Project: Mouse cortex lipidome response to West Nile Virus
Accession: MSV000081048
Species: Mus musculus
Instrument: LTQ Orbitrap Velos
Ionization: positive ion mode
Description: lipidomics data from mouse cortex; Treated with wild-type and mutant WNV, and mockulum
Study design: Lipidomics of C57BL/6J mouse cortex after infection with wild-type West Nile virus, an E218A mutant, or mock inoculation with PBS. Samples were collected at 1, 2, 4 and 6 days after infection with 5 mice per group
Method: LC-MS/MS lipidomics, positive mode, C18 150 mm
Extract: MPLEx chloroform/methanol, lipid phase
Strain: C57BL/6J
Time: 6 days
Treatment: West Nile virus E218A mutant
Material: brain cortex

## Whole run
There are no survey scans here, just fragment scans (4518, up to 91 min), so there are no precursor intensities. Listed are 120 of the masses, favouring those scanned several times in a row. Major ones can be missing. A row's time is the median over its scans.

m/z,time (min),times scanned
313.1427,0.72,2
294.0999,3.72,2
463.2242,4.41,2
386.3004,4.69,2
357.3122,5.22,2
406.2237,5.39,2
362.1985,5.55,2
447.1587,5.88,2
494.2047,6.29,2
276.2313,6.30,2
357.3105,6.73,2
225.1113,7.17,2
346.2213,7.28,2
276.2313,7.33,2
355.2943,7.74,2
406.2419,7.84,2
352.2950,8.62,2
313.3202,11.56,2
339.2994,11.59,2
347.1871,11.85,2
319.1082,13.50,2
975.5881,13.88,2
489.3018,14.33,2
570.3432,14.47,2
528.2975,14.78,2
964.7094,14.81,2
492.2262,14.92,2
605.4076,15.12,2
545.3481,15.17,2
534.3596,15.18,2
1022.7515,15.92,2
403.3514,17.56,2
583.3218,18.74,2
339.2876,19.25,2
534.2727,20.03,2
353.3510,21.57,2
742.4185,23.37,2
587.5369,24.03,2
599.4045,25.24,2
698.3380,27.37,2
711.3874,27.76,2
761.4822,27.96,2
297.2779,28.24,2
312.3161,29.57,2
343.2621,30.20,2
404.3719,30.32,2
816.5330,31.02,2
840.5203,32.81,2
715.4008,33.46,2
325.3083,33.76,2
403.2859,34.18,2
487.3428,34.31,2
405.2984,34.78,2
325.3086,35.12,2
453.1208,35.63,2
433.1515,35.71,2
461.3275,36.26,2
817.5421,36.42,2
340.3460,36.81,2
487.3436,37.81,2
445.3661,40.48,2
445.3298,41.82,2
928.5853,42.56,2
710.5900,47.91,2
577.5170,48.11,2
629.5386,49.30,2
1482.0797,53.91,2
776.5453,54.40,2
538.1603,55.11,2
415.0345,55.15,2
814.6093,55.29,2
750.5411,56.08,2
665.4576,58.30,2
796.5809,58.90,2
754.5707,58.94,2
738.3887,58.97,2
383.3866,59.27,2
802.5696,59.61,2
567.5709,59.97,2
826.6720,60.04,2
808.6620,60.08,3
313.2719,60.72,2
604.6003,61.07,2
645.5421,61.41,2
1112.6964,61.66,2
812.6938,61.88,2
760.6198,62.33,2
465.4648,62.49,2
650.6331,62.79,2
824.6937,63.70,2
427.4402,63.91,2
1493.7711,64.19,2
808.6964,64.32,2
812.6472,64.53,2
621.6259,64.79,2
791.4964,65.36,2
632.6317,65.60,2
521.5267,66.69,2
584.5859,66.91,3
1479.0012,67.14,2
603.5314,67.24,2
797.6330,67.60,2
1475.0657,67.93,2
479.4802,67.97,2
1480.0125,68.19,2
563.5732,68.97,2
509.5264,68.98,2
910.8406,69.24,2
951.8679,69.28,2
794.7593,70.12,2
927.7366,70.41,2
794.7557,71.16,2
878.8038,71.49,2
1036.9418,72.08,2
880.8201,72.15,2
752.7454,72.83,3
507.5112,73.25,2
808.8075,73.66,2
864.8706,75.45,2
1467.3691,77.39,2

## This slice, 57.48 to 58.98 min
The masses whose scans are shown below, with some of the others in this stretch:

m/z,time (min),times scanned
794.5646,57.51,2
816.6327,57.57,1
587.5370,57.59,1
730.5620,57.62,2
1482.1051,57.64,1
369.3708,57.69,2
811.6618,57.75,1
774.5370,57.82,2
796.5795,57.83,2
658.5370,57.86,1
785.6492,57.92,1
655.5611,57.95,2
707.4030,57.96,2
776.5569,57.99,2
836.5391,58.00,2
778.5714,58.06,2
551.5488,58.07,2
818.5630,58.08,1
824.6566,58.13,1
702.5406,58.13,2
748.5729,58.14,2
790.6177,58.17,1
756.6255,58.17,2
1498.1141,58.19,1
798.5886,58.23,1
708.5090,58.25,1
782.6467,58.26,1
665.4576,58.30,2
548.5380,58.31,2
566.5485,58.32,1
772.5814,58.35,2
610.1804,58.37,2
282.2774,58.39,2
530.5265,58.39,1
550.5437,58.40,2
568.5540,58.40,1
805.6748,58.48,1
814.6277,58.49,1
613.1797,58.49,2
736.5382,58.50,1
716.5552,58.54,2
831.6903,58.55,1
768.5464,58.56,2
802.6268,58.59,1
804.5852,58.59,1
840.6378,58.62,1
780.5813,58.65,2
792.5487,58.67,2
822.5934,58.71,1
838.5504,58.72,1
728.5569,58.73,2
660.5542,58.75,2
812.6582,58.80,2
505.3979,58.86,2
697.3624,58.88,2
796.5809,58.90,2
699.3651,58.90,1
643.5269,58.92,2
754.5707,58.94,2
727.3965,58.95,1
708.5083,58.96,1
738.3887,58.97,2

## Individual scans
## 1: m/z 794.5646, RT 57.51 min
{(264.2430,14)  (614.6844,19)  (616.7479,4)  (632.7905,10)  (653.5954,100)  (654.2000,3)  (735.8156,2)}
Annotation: Tentative composition C45H81NO8P+. This scan alone may not settle the call.

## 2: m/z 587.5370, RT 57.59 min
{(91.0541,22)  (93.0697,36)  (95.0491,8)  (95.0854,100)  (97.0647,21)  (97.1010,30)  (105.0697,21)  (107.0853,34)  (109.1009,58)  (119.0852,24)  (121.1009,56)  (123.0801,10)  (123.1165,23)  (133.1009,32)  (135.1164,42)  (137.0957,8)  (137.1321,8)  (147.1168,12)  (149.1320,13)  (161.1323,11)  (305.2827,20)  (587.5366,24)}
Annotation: Tentative composition C39H71O3+. Estimated probability 0.71.
Fragment ions: 91.0541 = C7H7+; 93.0697 = C7H9+; 95.0491 = C6H7O+; 95.0854 = C7H11+; 97.0647 = C6H9O+; 97.1010 = C7H13+; 105.0697 = C8H9+; 107.0853 = C8H11+; 109.1009 = C8H13+; 119.0852 = C9H11+; 121.1009 = C9H13+; 123.0801 = C8H11O+; 123.1165 = C9H15+; 133.1009 = C10H13+; 135.1164 = C10H15+; 137.0957 = C9H13O+; 137.1321 = C10H17+; 147.1168 = C11H15+; 149.1320 = C11H17+; 161.1323 = C12H17+; 305.2827 = C21H37O+; 587.5366 = C39H71O3+ (precursor)

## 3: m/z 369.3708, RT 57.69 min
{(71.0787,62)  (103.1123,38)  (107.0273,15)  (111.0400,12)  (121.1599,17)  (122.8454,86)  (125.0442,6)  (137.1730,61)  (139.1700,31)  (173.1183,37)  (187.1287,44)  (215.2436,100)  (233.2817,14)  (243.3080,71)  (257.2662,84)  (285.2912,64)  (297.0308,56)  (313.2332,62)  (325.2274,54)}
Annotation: Tentative composition C24H49O2+. This scan alone may not settle the call. Some main peaks are unassigned, so the spectrum may be mixed.

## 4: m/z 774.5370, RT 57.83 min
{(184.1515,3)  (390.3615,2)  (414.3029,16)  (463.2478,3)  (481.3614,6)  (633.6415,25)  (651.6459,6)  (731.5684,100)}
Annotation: Tentative composition C43H78NNaO7P+. This scan alone may not settle the call.

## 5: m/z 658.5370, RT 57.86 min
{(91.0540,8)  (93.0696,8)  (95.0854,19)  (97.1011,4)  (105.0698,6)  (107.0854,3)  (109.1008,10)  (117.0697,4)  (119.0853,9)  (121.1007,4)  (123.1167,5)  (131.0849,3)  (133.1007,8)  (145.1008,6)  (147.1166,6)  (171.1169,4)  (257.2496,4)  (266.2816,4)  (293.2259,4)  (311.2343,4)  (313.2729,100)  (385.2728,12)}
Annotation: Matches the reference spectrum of DG 16:0_22:6: C41H68O5, ion [M+NH4]+. Chain lengths come from the fragments; sn-positions and double-bond positions are open.
Fragment ions: 91.0540 = C7H7+; 93.0696 = C7H9+; 95.0854 = C7H11+; 97.1011 = C7H13+; 105.0698 = C8H9+; 107.0854 = C8H11+; 109.1008 = C8H13+; 117.0697 = C9H9+; 119.0853 = C9H11+; 121.1007 = C9H13+; 123.1167 = C9H15+; 131.0849 = C10H11+; 133.1007 = C10H13+; 145.1008 = C11H13+; 147.1166 = C11H15+; 171.1169 = C13H15+; 293.2259 = C22H29+; 313.2729 = C19H37O3+; 385.2728 = C25H37O3+

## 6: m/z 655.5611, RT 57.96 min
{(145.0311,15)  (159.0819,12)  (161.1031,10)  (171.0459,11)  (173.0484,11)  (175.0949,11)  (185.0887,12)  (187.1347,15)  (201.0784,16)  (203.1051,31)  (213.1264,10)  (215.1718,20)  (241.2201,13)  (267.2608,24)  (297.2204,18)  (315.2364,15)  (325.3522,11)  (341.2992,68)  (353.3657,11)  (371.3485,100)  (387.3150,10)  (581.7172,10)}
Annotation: Ion formula C43H75O4+; adduct and structure open. This scan alone may not settle the call.

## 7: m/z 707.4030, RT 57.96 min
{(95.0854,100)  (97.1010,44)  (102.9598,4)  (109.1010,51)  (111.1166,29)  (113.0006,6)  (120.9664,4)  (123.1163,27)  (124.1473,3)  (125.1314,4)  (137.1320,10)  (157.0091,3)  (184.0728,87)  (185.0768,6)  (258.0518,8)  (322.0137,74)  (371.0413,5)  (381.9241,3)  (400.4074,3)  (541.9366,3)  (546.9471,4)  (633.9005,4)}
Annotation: Fragments with one fitting formula: 137.1320 C10H17+, 123.1163 C9H15+, 111.1166 C8H15+, 109.1010 C8H13+, 97.1010 C7H13+, 95.0854 C7H11+. Ranked ion formulas (unconfirmed): C44H55N2O6+ 0.13. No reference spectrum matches.

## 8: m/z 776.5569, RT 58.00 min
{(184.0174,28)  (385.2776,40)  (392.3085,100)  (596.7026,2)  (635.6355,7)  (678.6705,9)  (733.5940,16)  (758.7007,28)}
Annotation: Tentative composition C45H79NO7P+.

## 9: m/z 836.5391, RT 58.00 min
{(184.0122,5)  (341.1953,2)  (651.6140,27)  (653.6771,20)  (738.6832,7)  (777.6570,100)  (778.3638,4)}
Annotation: Tentative composition C46H79NO10P+. This scan alone may not settle the call. Some main peaks are unassigned, so the spectrum may be mixed.

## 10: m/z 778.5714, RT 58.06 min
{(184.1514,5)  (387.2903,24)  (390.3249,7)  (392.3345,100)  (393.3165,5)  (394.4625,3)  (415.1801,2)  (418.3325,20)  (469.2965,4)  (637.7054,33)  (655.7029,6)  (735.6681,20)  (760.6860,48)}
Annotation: Tentative composition C45H81NO7P+.

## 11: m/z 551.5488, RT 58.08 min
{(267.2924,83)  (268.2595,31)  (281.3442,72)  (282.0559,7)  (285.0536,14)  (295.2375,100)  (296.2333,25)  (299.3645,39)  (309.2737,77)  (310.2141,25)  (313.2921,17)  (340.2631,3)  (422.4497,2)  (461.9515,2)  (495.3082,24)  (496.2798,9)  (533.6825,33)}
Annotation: Ion formula C35H71N2O2+; adduct and structure open. This scan alone may not settle the call.

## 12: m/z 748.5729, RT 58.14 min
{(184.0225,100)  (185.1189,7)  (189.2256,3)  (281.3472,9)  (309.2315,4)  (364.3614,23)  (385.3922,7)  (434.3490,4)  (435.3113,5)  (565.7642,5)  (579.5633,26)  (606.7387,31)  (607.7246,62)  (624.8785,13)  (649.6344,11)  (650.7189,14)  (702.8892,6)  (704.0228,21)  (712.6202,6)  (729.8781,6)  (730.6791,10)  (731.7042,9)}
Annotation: Tentative composition C41H81NO8P+. The selected precursor is its M+2 isotope peak.

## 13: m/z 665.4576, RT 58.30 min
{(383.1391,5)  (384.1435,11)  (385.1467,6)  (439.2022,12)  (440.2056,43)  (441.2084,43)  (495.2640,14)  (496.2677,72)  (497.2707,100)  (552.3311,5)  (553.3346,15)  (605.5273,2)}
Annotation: Tentative composition C42H64O4P+. The selected precursor is its M+2 isotope peak.

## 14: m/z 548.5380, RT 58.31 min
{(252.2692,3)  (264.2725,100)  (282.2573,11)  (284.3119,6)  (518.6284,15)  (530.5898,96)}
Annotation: Ion formula C36H70NO2+; adduct and structure open. This scan alone may not settle the call. Some main peaks are unassigned, so the spectrum may be mixed.

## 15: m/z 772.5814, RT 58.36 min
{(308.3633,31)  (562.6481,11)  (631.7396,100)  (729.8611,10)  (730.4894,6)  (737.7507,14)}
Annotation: Ion formula C43H83NO8P+; adduct and structure open. This scan alone may not settle the call.

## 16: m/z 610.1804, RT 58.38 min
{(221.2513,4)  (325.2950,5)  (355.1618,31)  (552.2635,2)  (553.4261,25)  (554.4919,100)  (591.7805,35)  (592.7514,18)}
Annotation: Reads as siloxane background ion. This scan alone may not settle the call. Estimated probability 0.93.

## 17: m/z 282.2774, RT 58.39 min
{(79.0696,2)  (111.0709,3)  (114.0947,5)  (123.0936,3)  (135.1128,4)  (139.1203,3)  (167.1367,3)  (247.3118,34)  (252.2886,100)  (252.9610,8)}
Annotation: Tentative composition C18H36NO+.

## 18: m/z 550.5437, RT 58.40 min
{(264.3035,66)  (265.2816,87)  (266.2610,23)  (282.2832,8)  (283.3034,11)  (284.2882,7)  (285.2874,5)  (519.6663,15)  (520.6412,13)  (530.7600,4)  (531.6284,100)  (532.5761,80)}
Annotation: Tentative composition C36H70NO2+. The selected precursor is its M+2 isotope peak.

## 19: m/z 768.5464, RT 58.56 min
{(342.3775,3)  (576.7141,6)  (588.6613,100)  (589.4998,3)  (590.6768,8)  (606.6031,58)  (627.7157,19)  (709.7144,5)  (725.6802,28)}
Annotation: Ion formula C41H80NNaO8P+; adduct and structure open. This scan alone may not settle the call. Some main peaks are unassigned, so the spectrum may be mixed.

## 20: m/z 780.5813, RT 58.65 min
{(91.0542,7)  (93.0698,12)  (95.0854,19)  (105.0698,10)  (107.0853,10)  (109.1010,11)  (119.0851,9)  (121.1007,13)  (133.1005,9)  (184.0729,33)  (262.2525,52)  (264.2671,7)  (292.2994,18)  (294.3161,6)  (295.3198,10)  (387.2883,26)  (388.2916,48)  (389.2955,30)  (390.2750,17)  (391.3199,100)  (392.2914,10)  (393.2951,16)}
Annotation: Fragments with one fitting formula: 133.1005 C10H13+, 121.1007 C9H13+, 119.0851 C9H11+, 109.1010 C8H13+, 107.0853 C8H11+, 105.0698 C8H9+, 95.0854 C7H11+, 93.0698 C7H9+, 91.0542 C7H7+. No formula scored well. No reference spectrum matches.

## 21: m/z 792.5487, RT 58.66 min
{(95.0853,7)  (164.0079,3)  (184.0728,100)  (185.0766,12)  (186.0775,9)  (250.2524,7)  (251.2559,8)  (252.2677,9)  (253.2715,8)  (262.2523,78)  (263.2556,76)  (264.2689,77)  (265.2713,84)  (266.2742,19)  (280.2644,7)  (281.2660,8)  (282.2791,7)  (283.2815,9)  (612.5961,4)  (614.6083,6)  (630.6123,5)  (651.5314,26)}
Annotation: Tentative composition C45H79NO8P+. Estimated probability 0.52.
Fragment ions: 95.0853 = C7H11+; 184.0728 = C5H15NO4P+; 250.2524 = C17H32N+; 252.2677 = C17H34N+; 262.2523 = C18H32N+; 264.2689 = C18H34N+; 282.2791 = C18H36NO+

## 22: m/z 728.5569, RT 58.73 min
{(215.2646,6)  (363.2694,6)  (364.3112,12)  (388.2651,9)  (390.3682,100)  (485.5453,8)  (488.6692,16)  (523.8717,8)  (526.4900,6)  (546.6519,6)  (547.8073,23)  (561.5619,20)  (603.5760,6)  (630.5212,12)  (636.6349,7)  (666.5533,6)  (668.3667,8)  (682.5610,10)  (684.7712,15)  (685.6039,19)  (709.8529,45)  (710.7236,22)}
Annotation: Tentative composition C41H79NO7P+.

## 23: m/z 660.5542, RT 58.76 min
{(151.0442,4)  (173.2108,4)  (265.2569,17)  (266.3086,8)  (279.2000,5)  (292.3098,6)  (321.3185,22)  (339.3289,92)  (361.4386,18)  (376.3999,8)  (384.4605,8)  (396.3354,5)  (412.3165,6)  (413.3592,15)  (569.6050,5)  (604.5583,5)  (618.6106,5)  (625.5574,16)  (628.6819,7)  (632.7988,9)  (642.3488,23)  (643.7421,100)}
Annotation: Ion formula C41H74NO5+; adduct and structure open. This scan alone may not settle the call.

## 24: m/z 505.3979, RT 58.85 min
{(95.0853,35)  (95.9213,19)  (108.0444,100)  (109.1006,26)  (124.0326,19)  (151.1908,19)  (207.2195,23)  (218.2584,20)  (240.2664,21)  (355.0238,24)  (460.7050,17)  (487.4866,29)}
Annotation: Fragments with one fitting formula: 109.1006 C8H13+, 108.0444 C6H6NO+, 95.0853 C7H11+. Ranked ion formulas (unconfirmed): C30H53N2O4+ 0.10. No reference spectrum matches.

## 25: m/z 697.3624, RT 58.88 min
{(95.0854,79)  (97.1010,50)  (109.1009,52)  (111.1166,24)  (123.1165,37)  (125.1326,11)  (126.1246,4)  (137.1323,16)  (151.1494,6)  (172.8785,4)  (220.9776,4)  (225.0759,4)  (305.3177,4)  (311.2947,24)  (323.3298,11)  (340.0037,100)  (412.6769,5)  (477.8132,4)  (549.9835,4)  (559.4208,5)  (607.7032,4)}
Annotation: Fragments with one fitting formula: 137.1323 C10H17+, 125.1326 C9H17+, 123.1165 C9H15+, 111.1166 C8H15+, 109.1009 C8H13+, 97.1010 C7H13+, 95.0854 C7H11+. No formula scored well. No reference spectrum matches.

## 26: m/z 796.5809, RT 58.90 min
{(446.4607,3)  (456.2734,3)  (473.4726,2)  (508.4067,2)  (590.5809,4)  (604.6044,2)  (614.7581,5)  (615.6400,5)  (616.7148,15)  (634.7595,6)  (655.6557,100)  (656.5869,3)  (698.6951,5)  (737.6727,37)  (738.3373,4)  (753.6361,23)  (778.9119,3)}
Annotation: Tentative composition C45H83NO8P+. This scan alone may not settle the call. Some main peaks are unassigned, so the spectrum may be mixed.

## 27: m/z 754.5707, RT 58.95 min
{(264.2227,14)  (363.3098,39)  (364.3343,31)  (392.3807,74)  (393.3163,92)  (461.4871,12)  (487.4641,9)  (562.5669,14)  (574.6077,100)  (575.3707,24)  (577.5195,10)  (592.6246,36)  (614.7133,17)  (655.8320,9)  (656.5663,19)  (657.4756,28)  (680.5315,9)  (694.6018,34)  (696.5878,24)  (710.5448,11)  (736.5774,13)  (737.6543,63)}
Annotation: Ion formula C43H81NO7P+; adduct and structure open. This scan alone may not settle the call.

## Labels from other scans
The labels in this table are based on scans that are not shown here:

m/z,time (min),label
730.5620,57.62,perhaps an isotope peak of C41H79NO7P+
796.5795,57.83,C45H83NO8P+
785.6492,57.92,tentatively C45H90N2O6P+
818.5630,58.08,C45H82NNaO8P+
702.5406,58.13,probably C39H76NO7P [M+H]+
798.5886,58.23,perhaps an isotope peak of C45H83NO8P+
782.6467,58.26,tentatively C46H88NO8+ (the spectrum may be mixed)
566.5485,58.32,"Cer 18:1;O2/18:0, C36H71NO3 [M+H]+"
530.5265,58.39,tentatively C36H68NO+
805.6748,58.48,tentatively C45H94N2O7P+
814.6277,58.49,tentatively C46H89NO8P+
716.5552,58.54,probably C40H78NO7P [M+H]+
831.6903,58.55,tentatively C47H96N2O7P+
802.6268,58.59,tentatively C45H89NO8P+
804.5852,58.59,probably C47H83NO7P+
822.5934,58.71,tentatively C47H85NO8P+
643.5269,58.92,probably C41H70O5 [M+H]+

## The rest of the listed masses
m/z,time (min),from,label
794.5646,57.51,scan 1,tentatively C45H81NO8P+
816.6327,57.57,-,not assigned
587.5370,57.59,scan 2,tentatively C39H71O3+
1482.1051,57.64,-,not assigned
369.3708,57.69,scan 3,tentatively C24H49O2+ (the spectrum may be mixed)
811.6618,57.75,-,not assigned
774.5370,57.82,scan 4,tentatively C43H78NNaO7P+
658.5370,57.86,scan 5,"putatively DG 16:0_22:6, C41H68O5 [M+NH4]+"
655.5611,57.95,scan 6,probably C43H75O4+
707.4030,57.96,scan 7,not assigned
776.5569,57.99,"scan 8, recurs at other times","tentatively C45H79NO7P+ (perhaps background, or a peak's tail)"
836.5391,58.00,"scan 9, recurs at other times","tentatively C46H79NO10P+ (the spectrum may be mixed) (perhaps background, or a peak's tail)"
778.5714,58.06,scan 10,tentatively C45H81NO7P+
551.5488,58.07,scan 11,probably C35H71N2O2+
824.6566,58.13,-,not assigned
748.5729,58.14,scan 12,perhaps an isotope peak of C41H81NO8P+
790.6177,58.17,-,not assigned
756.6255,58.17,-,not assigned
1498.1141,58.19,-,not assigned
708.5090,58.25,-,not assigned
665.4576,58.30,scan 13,perhaps an isotope peak of C42H64O4P+
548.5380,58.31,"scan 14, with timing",probably [M+H-H2O]+ of the molecule that gives 566.5485 (Cer 18:1;O2/18:0)
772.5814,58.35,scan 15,probably C43H83NO8P+
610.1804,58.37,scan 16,probably a siloxane background ion
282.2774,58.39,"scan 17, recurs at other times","tentatively C18H36NO+ (perhaps background, or a peak's tail)"
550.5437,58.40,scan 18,perhaps an isotope peak of C36H70NO2+
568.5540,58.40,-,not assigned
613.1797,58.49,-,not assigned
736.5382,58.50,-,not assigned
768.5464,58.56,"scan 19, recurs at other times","probably C41H80NNaO8P+ (the spectrum may be mixed) (perhaps background, or a peak's tail)"
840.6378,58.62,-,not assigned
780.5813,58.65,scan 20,not assigned
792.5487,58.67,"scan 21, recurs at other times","tentatively C45H79NO8P+ (perhaps background, or a peak's tail)"
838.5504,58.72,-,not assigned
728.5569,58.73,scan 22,tentatively C41H79NO7P+
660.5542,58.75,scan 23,probably C41H74NO5+
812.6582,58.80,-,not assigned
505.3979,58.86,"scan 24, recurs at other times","not assigned (perhaps background, or a peak's tail)"
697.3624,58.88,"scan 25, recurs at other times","not assigned (perhaps background, or a peak's tail)"
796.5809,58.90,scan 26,tentatively C45H83NO8P+ (the spectrum may be mixed)
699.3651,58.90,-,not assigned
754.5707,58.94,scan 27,probably C43H81NO7P+
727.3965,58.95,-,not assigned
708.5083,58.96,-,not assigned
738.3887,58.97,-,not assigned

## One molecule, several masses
- At 58.32 min, 2 masses probably come from one molecule, Cer 18:1;O2/18:0 (C36H71NO3): 566.5485 [M+H]+ and 548.5380 [M+H-H2O]+.